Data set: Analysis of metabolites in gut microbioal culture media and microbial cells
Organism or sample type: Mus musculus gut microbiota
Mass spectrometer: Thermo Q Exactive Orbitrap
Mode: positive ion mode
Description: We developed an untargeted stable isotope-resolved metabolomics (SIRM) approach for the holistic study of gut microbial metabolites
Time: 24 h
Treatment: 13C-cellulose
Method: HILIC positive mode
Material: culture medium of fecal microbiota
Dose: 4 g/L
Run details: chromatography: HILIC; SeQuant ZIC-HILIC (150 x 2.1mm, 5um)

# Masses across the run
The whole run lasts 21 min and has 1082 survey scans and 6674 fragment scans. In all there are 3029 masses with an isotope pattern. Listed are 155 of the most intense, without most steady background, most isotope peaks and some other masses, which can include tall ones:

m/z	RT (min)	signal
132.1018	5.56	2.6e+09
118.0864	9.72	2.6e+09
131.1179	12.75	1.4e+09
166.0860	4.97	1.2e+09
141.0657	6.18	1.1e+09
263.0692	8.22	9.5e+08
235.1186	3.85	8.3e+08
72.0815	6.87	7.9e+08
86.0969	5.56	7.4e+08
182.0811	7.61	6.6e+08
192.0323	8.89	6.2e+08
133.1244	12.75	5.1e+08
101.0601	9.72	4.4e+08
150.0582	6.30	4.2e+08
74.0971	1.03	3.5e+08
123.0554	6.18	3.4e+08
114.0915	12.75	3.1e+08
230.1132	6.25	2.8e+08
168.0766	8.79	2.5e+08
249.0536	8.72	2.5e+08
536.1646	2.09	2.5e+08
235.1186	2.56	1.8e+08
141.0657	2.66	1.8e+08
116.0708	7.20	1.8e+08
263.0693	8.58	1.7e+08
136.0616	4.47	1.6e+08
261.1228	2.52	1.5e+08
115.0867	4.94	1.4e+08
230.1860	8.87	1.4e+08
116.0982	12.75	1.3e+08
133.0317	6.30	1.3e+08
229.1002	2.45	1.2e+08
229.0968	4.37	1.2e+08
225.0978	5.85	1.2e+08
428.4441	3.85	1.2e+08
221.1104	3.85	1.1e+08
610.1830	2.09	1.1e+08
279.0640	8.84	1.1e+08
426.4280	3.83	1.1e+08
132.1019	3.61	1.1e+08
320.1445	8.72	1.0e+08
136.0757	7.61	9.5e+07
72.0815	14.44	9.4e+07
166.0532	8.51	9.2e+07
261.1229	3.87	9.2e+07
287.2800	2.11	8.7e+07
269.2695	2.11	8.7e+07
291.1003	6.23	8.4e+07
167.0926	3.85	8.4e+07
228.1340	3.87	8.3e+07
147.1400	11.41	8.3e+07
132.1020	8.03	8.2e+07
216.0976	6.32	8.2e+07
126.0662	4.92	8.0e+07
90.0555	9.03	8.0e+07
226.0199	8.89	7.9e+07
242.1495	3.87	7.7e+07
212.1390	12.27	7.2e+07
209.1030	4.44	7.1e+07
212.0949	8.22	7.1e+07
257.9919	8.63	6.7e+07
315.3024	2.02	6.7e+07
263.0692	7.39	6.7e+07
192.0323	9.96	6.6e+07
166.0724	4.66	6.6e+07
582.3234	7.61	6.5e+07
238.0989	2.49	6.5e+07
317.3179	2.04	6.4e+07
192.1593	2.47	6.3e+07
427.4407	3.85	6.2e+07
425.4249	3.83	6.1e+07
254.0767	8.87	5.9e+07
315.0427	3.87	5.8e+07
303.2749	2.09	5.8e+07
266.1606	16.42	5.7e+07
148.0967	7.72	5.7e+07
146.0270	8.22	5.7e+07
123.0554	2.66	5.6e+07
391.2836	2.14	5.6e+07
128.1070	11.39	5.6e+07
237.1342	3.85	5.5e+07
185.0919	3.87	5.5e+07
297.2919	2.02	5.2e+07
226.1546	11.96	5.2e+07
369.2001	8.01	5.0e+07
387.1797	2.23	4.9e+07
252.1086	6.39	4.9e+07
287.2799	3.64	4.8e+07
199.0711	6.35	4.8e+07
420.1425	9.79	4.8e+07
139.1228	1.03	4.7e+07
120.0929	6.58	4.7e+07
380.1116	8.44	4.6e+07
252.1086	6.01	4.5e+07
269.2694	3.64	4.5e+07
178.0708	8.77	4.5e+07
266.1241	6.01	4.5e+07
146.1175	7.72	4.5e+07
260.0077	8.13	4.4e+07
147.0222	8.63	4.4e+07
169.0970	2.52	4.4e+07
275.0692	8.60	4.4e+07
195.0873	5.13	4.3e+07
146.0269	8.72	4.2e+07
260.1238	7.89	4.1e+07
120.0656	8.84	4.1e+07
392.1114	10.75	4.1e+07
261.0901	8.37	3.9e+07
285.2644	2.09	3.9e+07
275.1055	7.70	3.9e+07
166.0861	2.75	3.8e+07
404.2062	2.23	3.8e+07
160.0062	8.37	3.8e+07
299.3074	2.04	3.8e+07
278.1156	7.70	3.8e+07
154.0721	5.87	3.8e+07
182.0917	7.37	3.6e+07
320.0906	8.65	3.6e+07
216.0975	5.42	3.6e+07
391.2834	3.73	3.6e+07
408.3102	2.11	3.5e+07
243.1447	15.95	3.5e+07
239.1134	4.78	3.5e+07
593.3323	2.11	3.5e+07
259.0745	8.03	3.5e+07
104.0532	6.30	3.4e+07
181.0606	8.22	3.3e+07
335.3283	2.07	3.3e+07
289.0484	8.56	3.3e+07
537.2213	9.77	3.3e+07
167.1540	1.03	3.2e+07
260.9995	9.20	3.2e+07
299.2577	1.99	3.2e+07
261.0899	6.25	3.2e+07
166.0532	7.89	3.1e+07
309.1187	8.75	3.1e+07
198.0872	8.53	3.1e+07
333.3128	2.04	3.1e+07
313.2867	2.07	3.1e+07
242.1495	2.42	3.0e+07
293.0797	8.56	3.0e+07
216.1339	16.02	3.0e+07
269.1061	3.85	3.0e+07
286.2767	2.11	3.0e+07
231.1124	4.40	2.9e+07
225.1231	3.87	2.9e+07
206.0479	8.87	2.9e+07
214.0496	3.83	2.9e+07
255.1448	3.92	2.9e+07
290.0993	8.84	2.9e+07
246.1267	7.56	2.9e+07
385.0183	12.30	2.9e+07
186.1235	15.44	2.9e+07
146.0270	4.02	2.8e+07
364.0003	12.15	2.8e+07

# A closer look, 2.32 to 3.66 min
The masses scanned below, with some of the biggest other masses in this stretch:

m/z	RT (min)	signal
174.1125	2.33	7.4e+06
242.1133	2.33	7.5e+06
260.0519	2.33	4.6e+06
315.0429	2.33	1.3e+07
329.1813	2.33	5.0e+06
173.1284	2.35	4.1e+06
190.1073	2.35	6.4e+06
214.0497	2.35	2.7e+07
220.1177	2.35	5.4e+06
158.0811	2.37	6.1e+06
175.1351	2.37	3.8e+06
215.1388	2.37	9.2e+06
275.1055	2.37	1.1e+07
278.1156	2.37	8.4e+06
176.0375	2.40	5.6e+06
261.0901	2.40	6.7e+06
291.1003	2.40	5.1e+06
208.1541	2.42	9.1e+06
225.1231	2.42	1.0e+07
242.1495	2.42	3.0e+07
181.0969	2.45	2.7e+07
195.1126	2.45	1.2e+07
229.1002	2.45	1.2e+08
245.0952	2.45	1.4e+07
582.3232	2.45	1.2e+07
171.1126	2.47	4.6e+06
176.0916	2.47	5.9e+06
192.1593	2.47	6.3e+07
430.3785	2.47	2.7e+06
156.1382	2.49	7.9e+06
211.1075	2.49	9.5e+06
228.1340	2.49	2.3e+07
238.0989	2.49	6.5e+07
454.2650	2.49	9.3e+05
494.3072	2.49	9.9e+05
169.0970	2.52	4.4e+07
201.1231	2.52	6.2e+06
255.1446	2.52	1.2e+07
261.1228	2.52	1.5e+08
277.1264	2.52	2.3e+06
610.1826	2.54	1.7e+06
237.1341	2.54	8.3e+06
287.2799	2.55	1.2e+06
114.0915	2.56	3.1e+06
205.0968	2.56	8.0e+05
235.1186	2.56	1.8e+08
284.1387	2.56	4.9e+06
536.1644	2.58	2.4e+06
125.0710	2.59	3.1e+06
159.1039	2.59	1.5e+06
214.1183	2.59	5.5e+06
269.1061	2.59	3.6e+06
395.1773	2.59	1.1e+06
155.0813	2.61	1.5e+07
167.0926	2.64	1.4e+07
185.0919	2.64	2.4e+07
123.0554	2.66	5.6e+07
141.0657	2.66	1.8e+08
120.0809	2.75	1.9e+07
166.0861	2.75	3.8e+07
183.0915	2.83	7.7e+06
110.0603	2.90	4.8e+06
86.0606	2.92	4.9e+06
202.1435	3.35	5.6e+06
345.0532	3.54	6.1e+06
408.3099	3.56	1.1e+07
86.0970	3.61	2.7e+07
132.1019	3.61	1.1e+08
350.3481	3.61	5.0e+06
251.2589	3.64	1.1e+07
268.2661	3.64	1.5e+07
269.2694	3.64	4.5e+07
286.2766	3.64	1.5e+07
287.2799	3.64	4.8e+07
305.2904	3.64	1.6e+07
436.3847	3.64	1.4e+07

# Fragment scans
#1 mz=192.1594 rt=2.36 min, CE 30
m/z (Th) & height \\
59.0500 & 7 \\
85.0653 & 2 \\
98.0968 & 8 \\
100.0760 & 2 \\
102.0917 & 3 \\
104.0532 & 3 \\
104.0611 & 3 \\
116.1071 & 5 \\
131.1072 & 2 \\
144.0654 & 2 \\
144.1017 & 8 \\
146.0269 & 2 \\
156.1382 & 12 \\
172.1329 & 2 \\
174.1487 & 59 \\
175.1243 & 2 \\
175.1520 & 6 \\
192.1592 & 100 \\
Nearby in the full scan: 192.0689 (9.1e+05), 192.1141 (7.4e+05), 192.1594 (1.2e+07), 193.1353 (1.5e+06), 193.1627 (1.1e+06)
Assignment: Level 3: C9H21NO3 | [M+H]+ | Triisopropanolamine or isomer | CC(O)CN(CC(C)O)CC(C)O.
Annotated peaks: 59.0500 C3H7O+; 98.0968 C6H12N+; 116.1071 C6H14NO+ (loss of C3H8O2); 156.1382 C9H18NO+ (loss of 2 H2O); 174.1487 C9H20NO2+ (loss of H2O); 192.1592 precursor

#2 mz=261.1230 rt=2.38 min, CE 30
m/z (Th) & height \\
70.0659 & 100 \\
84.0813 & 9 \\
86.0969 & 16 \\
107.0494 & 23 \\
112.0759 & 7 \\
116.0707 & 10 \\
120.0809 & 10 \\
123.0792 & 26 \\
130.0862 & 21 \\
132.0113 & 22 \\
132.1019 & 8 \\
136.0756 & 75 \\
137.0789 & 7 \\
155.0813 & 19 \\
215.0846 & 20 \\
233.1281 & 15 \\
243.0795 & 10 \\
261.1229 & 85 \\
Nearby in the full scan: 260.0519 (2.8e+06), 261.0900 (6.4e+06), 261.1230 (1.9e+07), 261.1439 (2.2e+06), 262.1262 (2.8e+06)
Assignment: Tentative: cyclo(tyrosyl-prolyl) (C14H16N2O3, [M+H]+), O=C1C(Cc2ccc(O)cc2)N=C(O)C2CCCN12, or a close isomer.
Annotated peaks: 70.0659 C4H8N+; 107.0494 C7H7O+; 136.0756 C8H10NO+; 155.0813 C7H11N2O2+; 233.1281 C13H17N2O2+ (loss of CO); 261.1229 precursor

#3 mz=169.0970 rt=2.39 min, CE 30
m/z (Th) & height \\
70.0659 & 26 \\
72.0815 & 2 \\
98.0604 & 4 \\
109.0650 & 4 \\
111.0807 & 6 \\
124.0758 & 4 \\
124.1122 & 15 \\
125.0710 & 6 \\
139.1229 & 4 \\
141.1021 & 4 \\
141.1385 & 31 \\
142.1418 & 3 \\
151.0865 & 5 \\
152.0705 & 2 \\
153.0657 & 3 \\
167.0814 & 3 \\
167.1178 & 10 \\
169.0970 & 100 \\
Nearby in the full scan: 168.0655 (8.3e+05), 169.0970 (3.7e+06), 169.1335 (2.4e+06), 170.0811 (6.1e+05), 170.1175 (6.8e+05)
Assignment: Ion C8H13N2O2+, likely [M+H]+ of C8H12N2O2; structure open.

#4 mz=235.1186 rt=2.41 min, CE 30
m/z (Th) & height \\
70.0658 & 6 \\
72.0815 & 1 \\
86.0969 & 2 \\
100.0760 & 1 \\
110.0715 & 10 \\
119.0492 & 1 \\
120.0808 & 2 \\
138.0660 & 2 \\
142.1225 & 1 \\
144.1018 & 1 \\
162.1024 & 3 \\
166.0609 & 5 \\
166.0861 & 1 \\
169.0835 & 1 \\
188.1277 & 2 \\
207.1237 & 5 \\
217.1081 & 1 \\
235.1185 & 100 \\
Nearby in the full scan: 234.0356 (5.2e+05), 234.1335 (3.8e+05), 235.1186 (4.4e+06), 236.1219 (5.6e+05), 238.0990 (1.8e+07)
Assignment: Level 3: C11H14N4O2 | [M+H]+ | Cyclo(his-pro) or isomer | O=C1NC(Cc2cnc[nH]2)C(=O)N2CCCC12.
Annotated peaks: 70.0658 C4H8N+; 110.0715 C5H8N3+; 138.0660 C6H8N3O+ (loss of C5H7NO); 162.1024 C9H12N3+ (loss of C2H3NO2); 166.0609 C7H8N3O2+ (loss of C4H7N); 207.1237 C10H15N4O+ (loss of CO); 217.1081 C11H13N4O+ (loss of H2O); 235.1185 precursor

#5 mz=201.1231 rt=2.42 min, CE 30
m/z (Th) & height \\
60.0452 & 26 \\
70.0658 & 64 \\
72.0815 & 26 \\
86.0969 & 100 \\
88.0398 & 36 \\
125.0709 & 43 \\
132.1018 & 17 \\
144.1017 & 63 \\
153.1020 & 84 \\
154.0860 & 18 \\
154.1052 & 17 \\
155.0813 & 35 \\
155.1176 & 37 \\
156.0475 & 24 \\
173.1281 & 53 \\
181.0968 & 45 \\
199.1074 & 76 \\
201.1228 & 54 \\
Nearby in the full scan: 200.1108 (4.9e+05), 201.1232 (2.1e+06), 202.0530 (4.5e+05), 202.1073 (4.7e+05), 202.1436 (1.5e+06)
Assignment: Ion C9H17N2O3+, likely [M+H]+ of C9H16N2O3; structure open. Estimated probability 0.92.
Annotated peaks: 60.0452 C2H6NO+; 70.0658 C4H8N+; 72.0815 C4H10N+; 86.0969 C5H12N+; 88.0398 C3H6NO2+; 125.0709 C6H9N2O+ (loss of C3H8O2); 132.1018 C6H14NO2+ (loss of C3H3NO); 144.1017 C7H14NO2+ (loss of C2H3NO); 153.1020 C8H13N2O+ (loss of CH4O2); 154.0860 C8H12NO2+ (loss of CH5NO); 155.0813 C7H11N2O2+ (loss of C2H6O); 155.1176 C8H15N2O+ (loss of CH2O2); 173.1281 C8H17N2O2+ (loss of CO); 201.1228 precursor

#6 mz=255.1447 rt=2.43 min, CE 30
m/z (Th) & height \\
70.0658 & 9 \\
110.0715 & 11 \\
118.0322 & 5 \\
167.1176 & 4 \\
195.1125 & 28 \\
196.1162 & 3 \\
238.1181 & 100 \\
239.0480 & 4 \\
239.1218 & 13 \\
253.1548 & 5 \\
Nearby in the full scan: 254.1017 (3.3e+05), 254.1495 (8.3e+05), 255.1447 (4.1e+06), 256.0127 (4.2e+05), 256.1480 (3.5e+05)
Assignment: Ion C11H19N4O3+, likely [M+H]+ of C11H18N4O3; structure open. Estimated probability 0.74.
Ranked candidates for C11H18N4O3 [M+H]+: NC(=O)NCCCC1NC(=O)C2CCCN2C1=O (in silico): 22%; something else: 78%
Annotated peaks: 70.0658 C4H8N+; 110.0715 C5H8N3+; 195.1125 C10H15N2O2+ (loss of CH4N2O); 238.1181 C11H16N3O3+ (loss of NH3)

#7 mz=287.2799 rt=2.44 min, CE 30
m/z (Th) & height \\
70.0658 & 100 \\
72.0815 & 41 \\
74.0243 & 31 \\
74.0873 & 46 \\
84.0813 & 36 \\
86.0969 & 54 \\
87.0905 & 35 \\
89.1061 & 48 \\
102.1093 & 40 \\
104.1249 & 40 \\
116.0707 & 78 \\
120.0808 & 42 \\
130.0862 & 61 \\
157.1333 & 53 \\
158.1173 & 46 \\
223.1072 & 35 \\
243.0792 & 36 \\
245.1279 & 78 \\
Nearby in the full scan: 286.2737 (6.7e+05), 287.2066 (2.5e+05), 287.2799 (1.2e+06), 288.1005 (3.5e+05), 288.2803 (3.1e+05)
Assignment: By mass alone: 86.0969 C5H12N+, 84.0813 C5H10N+, 74.0243 C2H4NO2+, 72.0815 C4H10N+, 70.0658 C4H8N+. No confident formula. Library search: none.

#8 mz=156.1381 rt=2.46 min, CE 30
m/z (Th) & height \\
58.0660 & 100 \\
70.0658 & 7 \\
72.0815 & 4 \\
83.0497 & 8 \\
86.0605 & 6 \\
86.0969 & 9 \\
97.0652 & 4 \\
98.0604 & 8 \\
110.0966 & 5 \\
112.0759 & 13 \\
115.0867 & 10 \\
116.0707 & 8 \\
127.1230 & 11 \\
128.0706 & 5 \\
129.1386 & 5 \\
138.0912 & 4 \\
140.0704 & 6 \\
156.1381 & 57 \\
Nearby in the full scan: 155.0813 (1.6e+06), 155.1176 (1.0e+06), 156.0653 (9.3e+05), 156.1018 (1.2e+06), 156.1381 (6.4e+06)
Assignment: Elutes with scan 1, which has this ion among its fragments, so it may be a piece formed before the scan. Going by this scan only: Ion C9H18NO+, likely [M+H]+ of C9H17NO; structure open. Estimated probability 0.78.
Ranked candidates for C9H17NO [M+H]+: Triacetonamine, CC1(C)CC(=O)CC(C)(C)N1: 11%; something else: 89%
Annotated peaks: 58.0660 C3H8N+ (loss of C6H10O); 70.0658 C4H8N+ (loss of C5H10O); 72.0815 C4H10N+ (loss of C5H8O); 83.0497 C5H7O+ (loss of C4H11N); 86.0605 C4H8NO+ (loss of C5H10); 86.0969 C5H12N+ (loss of C4H6O); 98.0604 C5H8NO+ (loss of C4H10); 110.0966 C7H12N+ (loss of C2H6O); 112.0759 C6H10NO+ (loss of C3H8); 156.1381 precursor

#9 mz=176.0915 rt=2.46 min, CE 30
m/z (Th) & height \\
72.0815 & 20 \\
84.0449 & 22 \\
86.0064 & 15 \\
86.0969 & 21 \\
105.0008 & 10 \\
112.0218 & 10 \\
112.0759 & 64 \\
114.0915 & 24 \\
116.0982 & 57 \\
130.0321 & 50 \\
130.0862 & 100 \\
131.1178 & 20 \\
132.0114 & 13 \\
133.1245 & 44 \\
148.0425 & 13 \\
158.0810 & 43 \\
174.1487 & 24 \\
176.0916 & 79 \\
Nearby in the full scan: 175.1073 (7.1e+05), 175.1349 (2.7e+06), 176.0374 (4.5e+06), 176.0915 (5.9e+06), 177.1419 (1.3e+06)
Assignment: Ion C7H14NO4+, likely [M+H]+ of C7H13NO4; structure open. Estimated probability 0.97.
Annotated peaks: 72.0815 C4H10N+; 84.0449 C4H6NO+ (loss of C3H8O3); 86.0969 C5H12N+ (loss of C2H2O4); 112.0759 C6H10NO+ (loss of CH2O2 + H2O); 114.0915 C6H12NO+ (loss of CH2O3); 130.0862 C6H12NO2+ (loss of CH2O2); 158.0810 C7H12NO3+ (loss of H2O); 176.0916 precursor

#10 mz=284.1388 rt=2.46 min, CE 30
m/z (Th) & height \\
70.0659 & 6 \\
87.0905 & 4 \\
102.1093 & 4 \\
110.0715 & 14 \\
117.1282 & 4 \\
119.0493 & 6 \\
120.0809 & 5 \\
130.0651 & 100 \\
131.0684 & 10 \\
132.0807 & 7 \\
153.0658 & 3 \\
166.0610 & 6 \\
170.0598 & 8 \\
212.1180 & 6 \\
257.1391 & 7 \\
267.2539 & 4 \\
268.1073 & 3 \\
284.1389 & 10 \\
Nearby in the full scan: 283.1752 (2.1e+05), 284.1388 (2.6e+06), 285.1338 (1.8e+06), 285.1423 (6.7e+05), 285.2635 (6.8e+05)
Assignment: C16H17N3O2, [M+H]+: cyclo(L-Trp-L-Pro) or an isomer (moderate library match). O=C1NC(Cc2c[nH]c3ccccc23)C(=O)N2CCCC12.
Annotated peaks: 130.0651 C9H8N+; 132.0807 C9H10N+; 153.0658 C7H9N2O2+; 170.0598 C11H8NO+; 284.1389 precursor

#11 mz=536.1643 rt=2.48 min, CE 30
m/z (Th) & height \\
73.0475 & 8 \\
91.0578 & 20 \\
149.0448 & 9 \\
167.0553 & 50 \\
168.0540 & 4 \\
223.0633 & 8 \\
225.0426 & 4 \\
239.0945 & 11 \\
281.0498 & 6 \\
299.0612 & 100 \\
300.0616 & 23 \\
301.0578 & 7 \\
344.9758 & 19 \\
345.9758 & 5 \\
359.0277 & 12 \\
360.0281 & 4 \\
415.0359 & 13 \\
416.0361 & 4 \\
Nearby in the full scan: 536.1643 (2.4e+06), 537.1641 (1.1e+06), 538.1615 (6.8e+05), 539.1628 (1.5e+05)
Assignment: Reads as siloxane background ion. Estimated probability 0.95.

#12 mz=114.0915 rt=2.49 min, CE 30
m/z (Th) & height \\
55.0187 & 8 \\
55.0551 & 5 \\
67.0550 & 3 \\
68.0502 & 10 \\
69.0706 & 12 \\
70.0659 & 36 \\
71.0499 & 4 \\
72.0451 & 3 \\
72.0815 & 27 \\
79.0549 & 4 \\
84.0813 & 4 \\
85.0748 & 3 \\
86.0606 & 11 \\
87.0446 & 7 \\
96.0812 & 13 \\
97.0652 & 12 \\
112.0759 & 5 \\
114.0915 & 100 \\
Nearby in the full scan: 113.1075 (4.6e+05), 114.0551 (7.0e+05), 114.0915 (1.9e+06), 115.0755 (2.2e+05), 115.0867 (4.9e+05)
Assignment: Composition C6H12NO+; not identified further. May be an in-source fragment. Estimated probability 1.00.
Annotated peaks: 55.0187 C3H3O+ (loss of C3H9N); 55.0551 C4H7+ (loss of C2H5NO); 67.0550 C5H7+ (loss of CH5NO); 68.0502 C4H6N+ (loss of C2H6O); 69.0706 C5H9+ (loss of CH3NO); 70.0659 C4H8N+ (loss of C2H4O); 71.0499 C4H7O+ (loss of C2H5N); 72.0451 C3H6NO+ (loss of C3H6); 72.0815 C4H10N+ (loss of C2H2O); 79.0549 C6H7+ (loss of H2O + NH3); 84.0813 C5H10N+ (loss of CH2O); 86.0606 C4H8NO+ (loss of C2H4); 96.0812 C6H10N+ (loss of H2O); 97.0652 C6H9O+ (loss of NH3); 114.0915 precursor

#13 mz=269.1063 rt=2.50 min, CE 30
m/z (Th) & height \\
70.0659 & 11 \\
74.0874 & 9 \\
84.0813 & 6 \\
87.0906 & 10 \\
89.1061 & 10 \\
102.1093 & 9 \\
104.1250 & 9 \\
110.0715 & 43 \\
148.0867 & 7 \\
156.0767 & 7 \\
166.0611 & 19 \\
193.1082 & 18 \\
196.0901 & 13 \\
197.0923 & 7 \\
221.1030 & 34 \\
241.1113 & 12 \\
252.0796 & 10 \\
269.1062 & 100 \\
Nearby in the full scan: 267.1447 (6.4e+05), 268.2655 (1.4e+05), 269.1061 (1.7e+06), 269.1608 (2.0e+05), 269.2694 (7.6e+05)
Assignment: Ion formula probably C11H17N4O2S+. The call may need more than this one scan. Estimated probability 0.82.
Ranked candidates for C11H16N4O2S [M+H]+: CSCCC1NC(=O)C(Cc2cnc[nH]2)NC1=O (in silico): 12%; something else: 88%
Annotated peaks: 70.0659 C4H8N+; 84.0813 C5H10N+; 110.0715 C5H8N3+; 148.0867 C8H10N3+; 156.0767 C6H10N3O2+; 166.0611 C7H8N3O2+; 193.1082 C9H13N4O+ (loss of C2H4OS); 196.0901 C9H14N3S+ (loss of C2H3NO2); 221.1030 C10H13N4O2+ (loss of CH4S); 241.1113 C10H17N4OS+ (loss of CO); 252.0796 C11H14N3O2S+ (loss of NH3); 269.1062 precursor

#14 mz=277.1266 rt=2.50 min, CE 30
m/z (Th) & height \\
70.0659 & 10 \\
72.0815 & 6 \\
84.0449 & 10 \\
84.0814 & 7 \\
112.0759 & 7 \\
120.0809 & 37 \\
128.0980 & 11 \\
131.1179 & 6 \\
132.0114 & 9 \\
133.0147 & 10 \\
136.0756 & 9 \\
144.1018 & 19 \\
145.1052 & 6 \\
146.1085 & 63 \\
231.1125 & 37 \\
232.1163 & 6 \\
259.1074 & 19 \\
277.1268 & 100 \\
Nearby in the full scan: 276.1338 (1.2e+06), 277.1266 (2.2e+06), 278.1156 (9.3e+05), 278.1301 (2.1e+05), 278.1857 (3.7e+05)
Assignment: Comes out with scan 6, and together they fit one molecule, C11H18N4O3, as [M+H]+ there and [M+Na]+ here. So this ion is probably C11H18N4NaO3+.
Annotated peaks: 70.0659 C4H8N+; 72.0815 C4H10N+; 84.0449 C4H6NO+; 84.0814 C5H10N+; 112.0759 C6H10NO+; 120.0809 C8H10N+; 131.1179 C6H15N2O+; 136.0756 C8H10NO+; 144.1018 C7H14NO2+; 277.1268 precursor

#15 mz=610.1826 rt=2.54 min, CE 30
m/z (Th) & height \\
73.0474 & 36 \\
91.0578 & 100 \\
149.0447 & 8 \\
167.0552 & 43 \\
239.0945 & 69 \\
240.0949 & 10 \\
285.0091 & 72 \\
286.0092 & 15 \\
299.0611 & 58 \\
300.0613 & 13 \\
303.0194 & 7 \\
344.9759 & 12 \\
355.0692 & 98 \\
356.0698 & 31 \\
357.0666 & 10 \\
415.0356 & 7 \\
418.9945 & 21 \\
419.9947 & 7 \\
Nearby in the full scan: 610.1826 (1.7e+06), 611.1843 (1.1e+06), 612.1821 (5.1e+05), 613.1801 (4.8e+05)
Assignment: Reads as siloxane background ion. Estimated probability 0.95.

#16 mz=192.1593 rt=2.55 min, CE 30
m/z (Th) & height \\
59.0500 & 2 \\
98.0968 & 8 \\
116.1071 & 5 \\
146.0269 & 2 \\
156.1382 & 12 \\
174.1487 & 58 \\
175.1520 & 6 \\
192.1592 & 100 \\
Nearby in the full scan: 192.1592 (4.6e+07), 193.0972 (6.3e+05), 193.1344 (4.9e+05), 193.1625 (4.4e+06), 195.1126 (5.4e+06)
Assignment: Putatively Triisopropanolamine (C9H21NO3, [M+H]+): C(C(C)O)N(CC(C)O)CC(C)O.
Annotated peaks: 59.0500 C3H7O+; 98.0968 C6H12N+; 116.1071 C6H14NO+ (loss of C3H8O2); 156.1382 C9H18NO+ (loss of 2 H2O); 174.1487 C9H20NO2+ (loss of H2O); 192.1592 precursor

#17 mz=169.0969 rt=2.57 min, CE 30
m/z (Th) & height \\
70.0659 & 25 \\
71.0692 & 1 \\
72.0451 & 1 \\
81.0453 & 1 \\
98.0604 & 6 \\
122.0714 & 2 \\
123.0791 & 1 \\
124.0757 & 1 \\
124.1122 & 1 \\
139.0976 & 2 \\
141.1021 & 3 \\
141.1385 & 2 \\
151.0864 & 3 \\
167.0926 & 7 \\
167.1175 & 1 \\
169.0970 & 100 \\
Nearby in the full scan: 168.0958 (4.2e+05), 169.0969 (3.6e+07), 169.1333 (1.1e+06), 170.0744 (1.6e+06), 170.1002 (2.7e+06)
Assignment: [M+H]+ of C8H12N2O2; best candidate, uncertain: Cyclo(-Ala-Pro), CC1N=C(O)C2CCCN2C1=O. Estimated probability 0.68.
Ranked candidates for C8H12N2O2 [M+H]+: Cyclo(-Ala-Pro), CC1N=C(O)C2CCCN2C1=O: 68%; something else: 32%
Annotated peaks: 70.0659 C4H8N+ (loss of C4H5NO2); 72.0451 C3H6NO+ (loss of C5H7NO); 81.0453 C4H5N2+ (loss of C4H8O2); 98.0604 C5H8NO+ (loss of C3H5NO); 141.1021 C7H13N2O+ (loss of CO); 151.0864 C8H11N2O+ (loss of H2O); 169.0970 precursor

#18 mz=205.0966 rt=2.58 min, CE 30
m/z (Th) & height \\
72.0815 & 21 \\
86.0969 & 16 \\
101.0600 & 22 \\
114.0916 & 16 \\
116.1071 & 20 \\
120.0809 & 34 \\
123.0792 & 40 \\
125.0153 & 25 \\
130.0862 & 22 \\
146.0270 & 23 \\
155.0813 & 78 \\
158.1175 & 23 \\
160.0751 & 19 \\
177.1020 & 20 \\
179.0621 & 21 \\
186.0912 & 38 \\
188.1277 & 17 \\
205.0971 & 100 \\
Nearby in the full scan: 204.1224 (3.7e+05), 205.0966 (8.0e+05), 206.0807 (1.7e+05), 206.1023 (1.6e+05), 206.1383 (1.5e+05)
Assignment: Ion formula probably C11H13N2O2+.

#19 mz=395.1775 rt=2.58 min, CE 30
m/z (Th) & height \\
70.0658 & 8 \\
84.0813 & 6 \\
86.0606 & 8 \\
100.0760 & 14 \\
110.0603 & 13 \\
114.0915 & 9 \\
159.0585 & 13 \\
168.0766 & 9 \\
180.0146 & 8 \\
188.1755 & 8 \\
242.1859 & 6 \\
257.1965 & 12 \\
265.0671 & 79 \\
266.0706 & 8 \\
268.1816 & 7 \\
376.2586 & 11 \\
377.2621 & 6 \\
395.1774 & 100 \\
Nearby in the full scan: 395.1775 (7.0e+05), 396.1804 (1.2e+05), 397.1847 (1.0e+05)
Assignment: By mass alone: 168.0766 C7H10N3O2+, 100.0760 C5H10NO+, 86.0606 C4H8NO+, 84.0813 C5H10N+, 70.0658 C4H8N+. No confident formula. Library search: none.

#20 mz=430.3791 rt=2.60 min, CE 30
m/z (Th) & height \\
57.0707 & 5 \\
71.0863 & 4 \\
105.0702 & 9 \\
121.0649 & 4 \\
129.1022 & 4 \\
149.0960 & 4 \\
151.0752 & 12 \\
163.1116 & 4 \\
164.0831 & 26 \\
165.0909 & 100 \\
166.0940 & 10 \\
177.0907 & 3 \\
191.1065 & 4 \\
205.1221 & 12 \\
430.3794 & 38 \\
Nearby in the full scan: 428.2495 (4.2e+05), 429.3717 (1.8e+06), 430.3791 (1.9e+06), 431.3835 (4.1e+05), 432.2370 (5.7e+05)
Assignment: C29H50O2, [M]+: alpha-Tocopherol or an isomer (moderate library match). CC1(CCCC(C)CCCC(C)CCCC(C)C)CCc2c(C)c(O)c(C)c(C)c2O1 Chain isomers are possible.
Annotated peaks: 163.1116 C11H15O+; 165.0909 C10H13O2+; 205.1221 C13H17O2+; 430.3794 precursor

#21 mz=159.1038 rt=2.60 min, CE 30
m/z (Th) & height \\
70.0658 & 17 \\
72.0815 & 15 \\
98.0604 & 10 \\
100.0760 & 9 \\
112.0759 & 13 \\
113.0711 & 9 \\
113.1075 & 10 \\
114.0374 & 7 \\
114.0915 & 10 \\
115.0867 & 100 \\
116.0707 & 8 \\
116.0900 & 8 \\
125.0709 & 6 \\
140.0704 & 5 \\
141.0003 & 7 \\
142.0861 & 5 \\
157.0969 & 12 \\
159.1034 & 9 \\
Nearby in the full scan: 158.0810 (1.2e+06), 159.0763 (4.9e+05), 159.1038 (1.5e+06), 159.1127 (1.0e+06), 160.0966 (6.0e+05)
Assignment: No confident formula. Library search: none. The spectrum may be mixed.

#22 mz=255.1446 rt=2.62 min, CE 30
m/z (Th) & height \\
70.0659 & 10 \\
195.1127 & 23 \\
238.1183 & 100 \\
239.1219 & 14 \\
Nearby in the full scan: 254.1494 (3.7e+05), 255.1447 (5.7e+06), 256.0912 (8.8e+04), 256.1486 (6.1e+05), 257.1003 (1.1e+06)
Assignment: Ion C11H19N4O3+, likely [M+H]+ of C11H18N4O3; structure open. Estimated probability 0.77.
Ranked candidates for C11H18N4O3 [M+H]+: NC(=O)NCCCC1NC(=O)C2CCCN2C1=O (in silico): 22%; something else: 78%
Annotated peaks: 70.0659 C4H8N+; 195.1127 C10H15N2O2+ (loss of CH4N2O); 238.1183 C11H16N3O3+ (loss of NH3)

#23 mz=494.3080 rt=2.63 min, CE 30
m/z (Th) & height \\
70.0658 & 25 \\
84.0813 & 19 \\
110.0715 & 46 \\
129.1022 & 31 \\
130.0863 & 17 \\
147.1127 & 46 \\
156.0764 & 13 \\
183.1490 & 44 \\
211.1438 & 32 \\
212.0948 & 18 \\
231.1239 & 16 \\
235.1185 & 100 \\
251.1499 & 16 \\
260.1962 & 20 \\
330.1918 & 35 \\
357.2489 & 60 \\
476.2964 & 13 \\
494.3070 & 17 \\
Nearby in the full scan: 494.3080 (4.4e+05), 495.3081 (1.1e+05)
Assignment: Ion C23H40N7O5+, likely [M+H]+ of C23H39N7O5; structure open. Estimated probability 0.98.
Ranked candidates for C23H39N7O5 [M+H]+: CC(C)CC(NC(=O)C1CCCN1C(=O)C(N)Cc1cnc[nH]1)C(=O)NC(CCCCN)C(=O)O (in silico): 7%; CCC(C)C(NC(=O)C1CCCN1C(=O)C(N)Cc1cnc[nH]1)C(=O)NC(CCCCN)C(=O)O (in silico): 3%; something else: 90%
Annotated peaks: 70.0658 C4H8N+; 84.0813 C5H10N+; 110.0715 C5H8N3+; 129.1022 C6H13N2O+; 130.0863 C6H12NO2+; 147.1127 C6H15N2O2+; 156.0764 C6H10N3O2+; 183.1490 C10H19N2O+; 211.1438 C11H19N2O2+; 235.1185 C11H15N4O2+; 251.1499 C12H19N4O2+; 330.1918 C17H24N5O2+; 476.2964 C23H38N7O4+ (loss of H2O); 494.3070 precursor

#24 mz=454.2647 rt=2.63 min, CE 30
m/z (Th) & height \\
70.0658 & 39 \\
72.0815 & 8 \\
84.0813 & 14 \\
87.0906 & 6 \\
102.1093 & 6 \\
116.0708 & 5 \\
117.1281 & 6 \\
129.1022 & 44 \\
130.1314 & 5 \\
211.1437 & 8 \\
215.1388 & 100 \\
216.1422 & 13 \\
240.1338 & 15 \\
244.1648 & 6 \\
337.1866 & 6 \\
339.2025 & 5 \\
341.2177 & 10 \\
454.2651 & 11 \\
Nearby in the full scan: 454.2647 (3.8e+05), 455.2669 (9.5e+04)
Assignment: Ion C21H36N5O6+, likely [M+H]+ of C21H35N5O6; structure open. Estimated probability 0.92.
Ranked candidates for C21H35N5O6 [M+H]+: CC(C)C(NC(=O)C1CCCN1C(=O)C(CCCCN)NC(=O)C1CCC(=O)N1)C(=O)O (in silico): 21%; something else: 79%
Annotated peaks: 70.0658 C4H8N+; 72.0815 C4H10N+; 84.0813 C5H10N+; 116.0708 C5H10NO2+; 117.1281 C7H17O+; 129.1022 C6H13N2O+; 211.1437 C11H19N2O2+; 215.1388 C10H19N2O3+; 240.1338 C11H18N3O3+; 244.1648 C11H22N3O3+; 337.1866 C16H25N4O4+; 339.2025 C16H27N4O4+; 341.2177 C16H29N4O4+; 454.2651 precursor

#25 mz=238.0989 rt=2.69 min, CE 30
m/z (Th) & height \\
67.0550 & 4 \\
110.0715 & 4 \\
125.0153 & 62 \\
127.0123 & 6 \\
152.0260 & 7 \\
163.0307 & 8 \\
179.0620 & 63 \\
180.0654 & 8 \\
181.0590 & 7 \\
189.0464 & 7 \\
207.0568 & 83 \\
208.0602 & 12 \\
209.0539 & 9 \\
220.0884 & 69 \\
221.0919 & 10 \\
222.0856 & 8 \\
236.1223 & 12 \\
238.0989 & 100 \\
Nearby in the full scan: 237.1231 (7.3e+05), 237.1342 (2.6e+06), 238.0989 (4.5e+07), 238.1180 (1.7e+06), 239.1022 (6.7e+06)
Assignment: [M+H]+ of C13H16ClNO: Ketamine, CNC1(c2ccccc2Cl)CCCCC1=O. Estimated probability 0.96.
Ranked candidates for C13H16ClNO [M+H]+: Ketamine, CNC1(c2ccccc2Cl)CCCCC1=O: 96%; something else: 4%
Annotated peaks: 67.0550 C5H7+; 125.0153 C7H6Cl+ chlorobenzyl; 152.0260 C8H7ClN+ (loss of C5H10O); 163.0307 C10H8Cl+ (loss of C3H9NO); 179.0620 C11H12Cl+ (loss of C2H5NO); 189.0464 C12H10Cl+; 207.0568 C12H12ClO+ (loss of CH5N); 220.0884 C13H15ClN+ (loss of H2O); 238.0989 precursor

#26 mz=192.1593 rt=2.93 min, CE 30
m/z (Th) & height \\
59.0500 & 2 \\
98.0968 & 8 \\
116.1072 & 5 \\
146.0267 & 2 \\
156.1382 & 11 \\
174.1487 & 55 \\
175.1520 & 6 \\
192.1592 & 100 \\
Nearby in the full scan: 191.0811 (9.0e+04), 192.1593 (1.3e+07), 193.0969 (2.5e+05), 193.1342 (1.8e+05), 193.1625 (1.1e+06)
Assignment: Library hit: Triisopropanolamine; C9H21NO3; [M+H]+; CC(O)CN(CC(C)O)CC(C)O.
Annotated peaks: 59.0500 C3H7O+; 98.0968 C6H12N+; 116.1072 C6H14NO+ (loss of C3H8O2); 156.1382 C9H18NO+ (loss of 2 H2O); 174.1487 C9H20NO2+ (loss of H2O); 192.1592 precursor

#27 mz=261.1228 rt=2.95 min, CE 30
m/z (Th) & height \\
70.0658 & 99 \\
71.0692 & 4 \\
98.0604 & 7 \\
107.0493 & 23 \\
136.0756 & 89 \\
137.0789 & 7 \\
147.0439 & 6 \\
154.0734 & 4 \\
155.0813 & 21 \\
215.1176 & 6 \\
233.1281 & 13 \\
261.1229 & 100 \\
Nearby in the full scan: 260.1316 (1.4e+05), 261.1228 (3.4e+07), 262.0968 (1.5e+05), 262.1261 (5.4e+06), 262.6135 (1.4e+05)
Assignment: Neutral formula C14H16N2O3 ([M+H]+); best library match cyclo(tyrosyl-prolyl), SMILES C(c1ccc(O)cc1)C1N=C(O)C2CCCN2C1=O.
Annotated peaks: 70.0658 C4H8N+ pyrrolinium (proline/pyrrolidine immonium); 98.0604 C5H8NO+; 107.0493 C7H7O+ hydroxybenzyl; 136.0756 C8H10NO+ tyrosine immonium; 147.0439 C9H7O2+; 155.0813 C7H11N2O2+ (piece *C1N=C(O)C2CCCN2C1=O); 233.1281 C13H17N2O2+ (loss of CO); 261.1229 precursor

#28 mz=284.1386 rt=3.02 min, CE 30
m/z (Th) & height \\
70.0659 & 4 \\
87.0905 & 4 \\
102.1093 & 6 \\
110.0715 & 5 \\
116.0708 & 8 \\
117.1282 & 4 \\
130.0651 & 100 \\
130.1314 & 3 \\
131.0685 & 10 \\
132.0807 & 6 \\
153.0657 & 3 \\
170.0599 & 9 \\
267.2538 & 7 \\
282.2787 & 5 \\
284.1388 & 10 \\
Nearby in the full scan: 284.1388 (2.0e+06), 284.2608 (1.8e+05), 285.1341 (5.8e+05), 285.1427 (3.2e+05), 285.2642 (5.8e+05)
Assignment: Formula C16H17N3O2, ion [M+H]+. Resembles cyclo(L-Trp-L-Pro) (O=C1NC(Cc2c[nH]c3ccccc23)C(=O)N2CCCC12) but not peak for peak; possibly an isomer.
Annotated peaks: 130.0651 C9H8N+; 132.0807 C9H10N+; 153.0657 C7H9N2O2+; 170.0599 C11H8NO+; 284.1388 precursor

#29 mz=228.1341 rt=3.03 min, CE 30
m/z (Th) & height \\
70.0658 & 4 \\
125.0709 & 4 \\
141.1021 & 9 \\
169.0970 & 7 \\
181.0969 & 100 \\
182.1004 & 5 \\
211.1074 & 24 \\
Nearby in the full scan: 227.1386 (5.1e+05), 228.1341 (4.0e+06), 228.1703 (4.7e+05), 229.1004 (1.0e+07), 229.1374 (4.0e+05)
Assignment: Ion C10H18N3O3+, likely [M+NH4]+ of C10H14N2O3; structure open. Estimated probability 0.88. Likely class: Carboxylic acids and derivatives.
Annotated peaks: 70.0658 C4H8N+; 141.1021 C7H13N2O+ (loss of C3H5NO2); 169.0970 C8H13N2O2+ (loss of C2H5NO); 181.0969 C9H13N2O2+ (loss of CH5NO); 211.1074 C10H15N2O3+ (loss of NH3)

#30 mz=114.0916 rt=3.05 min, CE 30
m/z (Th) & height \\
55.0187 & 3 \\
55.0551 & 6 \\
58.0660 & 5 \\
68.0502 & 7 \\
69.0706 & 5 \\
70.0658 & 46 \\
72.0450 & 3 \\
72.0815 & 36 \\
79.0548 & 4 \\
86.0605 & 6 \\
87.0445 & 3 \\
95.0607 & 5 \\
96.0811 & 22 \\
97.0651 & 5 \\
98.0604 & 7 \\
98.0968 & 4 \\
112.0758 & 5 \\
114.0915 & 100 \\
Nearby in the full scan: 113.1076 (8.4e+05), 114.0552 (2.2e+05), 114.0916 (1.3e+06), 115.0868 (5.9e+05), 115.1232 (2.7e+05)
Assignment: Composition C6H12NO+; not identified further. Estimated probability 1.00.
Annotated peaks: 55.0187 C3H3O+ (loss of C3H9N); 55.0551 C4H7+ (loss of C2H5NO); 58.0660 C3H8N+ (loss of C3H4O); 68.0502 C4H6N+ (loss of C2H6O); 69.0706 C5H9+ (loss of CH3NO); 70.0658 C4H8N+ (loss of C2H4O); 72.0450 C3H6NO+ (loss of C3H6); 72.0815 C4H10N+ (loss of C2H2O); 79.0548 C6H7+ (loss of H2O + NH3); 86.0605 C4H8NO+ (loss of C2H4); 96.0811 C6H10N+ (loss of H2O); 97.0651 C6H9O+ (loss of NH3); 98.0604 C5H8NO+ (loss of CH4); 114.0915 precursor

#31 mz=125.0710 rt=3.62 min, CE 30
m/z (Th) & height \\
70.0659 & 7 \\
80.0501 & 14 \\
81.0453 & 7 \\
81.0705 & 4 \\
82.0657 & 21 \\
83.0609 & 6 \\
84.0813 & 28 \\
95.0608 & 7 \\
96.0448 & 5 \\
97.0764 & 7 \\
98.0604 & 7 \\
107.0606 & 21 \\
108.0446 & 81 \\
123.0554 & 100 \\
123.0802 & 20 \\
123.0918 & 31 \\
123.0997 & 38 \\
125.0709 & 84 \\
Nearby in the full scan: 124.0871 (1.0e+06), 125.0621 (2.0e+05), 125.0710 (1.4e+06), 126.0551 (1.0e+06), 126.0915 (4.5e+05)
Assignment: Composition C6H9N2O+; not identified further.

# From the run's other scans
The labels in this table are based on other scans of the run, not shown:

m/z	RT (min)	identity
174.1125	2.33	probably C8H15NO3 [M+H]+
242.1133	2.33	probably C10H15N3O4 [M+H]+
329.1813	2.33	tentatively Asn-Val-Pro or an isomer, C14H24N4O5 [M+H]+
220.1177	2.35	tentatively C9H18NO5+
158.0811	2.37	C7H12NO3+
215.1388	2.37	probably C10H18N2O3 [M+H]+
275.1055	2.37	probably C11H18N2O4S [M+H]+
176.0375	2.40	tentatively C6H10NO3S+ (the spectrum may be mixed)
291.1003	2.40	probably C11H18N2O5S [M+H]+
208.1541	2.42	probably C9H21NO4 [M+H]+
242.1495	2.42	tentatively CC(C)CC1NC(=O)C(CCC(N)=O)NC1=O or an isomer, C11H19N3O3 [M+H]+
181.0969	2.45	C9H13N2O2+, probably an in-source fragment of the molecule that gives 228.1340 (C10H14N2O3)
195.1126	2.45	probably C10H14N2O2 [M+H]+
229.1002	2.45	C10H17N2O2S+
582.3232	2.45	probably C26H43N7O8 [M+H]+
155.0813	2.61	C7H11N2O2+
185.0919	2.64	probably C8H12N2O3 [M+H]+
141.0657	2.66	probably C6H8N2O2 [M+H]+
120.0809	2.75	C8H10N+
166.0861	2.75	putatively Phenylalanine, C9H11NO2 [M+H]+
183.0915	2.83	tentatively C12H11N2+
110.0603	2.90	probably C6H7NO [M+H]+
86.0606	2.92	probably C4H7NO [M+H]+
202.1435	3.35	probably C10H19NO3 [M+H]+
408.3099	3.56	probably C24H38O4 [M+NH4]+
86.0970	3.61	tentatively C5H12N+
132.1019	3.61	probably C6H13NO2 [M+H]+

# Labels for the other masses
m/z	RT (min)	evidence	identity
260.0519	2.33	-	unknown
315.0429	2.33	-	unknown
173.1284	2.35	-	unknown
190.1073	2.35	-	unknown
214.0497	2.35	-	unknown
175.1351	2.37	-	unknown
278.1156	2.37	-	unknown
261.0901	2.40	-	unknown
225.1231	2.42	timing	probably [M+H-NH3]+ of the molecule that gives 242.1495 (tentatively CC(C)CC1NC(=O)C(CCC(N)=O)NC1=O or an isomer)
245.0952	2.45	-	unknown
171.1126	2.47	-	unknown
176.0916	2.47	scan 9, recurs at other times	probably C7H13NO4 [M+H]+ (perhaps background, or a peak's tail)
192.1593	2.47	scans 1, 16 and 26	putatively Triisopropanolamine, C9H21NO3 [M+H]+, usually a lab contaminant
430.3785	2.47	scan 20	tentatively alpha-Tocopherol or an isomer, C29H50O2 [M]+
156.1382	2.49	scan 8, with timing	C9H18NO+, probably an in-source fragment of the molecule that gives 192.1593 (putatively Triisopropanolamine), usually a lab contaminant
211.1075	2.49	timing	probably [M+H]+ of the molecule that gives 228.1340 (C10H14N2O3)
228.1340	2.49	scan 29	probably C10H14N2O3 [M+NH4]+
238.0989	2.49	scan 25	Ketamine, C13H16ClNO [M+H]+
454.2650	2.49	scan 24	probably C21H35N5O6 [M+H]+
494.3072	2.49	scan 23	probably C23H39N7O5 [M+H]+
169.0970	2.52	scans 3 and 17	tentatively Cyclo(-Ala-Pro), C8H12N2O2 [M+H]+
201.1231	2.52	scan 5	probably C9H16N2O3 [M+H]+
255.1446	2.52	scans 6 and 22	probably C11H18N4O3 [M+H]+
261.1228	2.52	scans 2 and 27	putatively cyclo(tyrosyl-prolyl), C14H16N2O3 [M+H]+
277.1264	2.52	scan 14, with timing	probably [M+Na]+ of the molecule that gives 255.1446 (C11H18N4O3)
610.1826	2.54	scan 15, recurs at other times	probably a siloxane background ion (perhaps background, or a peak's tail)
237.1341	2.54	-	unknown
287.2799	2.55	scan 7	unknown
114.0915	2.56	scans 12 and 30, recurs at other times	C6H12NO+ (perhaps background, or a peak's tail)
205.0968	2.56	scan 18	tentatively C11H13N2O2+
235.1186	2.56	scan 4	tentatively Cyclo(his-pro) or an isomer, C11H14N4O2 [M+H]+
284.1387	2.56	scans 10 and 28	tentatively cyclo(L-Trp-L-Pro) or an isomer, C16H17N3O2 [M+H]+
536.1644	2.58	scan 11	probably a siloxane background ion
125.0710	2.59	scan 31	probably C6H9N2O+
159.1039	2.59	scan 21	unknown
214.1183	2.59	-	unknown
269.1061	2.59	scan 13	tentatively C11H17N4O2S+
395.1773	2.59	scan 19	unknown
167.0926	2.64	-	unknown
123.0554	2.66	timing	probably [M+H-H2O]+ of the molecule that gives 141.0657 (C6H8N2O2)
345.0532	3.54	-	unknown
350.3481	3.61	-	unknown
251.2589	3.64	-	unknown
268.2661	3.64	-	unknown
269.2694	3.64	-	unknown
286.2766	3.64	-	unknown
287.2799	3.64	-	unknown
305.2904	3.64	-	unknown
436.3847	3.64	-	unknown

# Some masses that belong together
- At 2.42 min, 2 masses probably come from one molecule, tentatively CC(C)CC1NC(=O)C(CCC(N)=O)NC1=O or an isomer (C11H19N3O3): 242.1495 [M+H]+ and 225.1231 [M+H-NH3]+.
- At 2.47 min, 2 masses probably come from one molecule, putatively Triisopropanolamine (C9H21NO3), usually a lab contaminant: 192.1593 [M+H]+ and 156.1382 fragment.
- At 2.49 min, 3 masses probably come from one molecule, C10H14N2O3: 228.1340 [M+NH4]+, 211.1075 [M+H]+ and 181.0969 fragment.
- At 2.52 min, 2 masses probably come from one molecule, C11H18N4O3: 255.1446 [M+H]+ and 277.1264 [M+Na]+.
- At 2.66 min, 2 masses probably come from one molecule, C6H8N2O2: 141.0657 [M+H]+ and 123.0554 [M+H-H2O]+.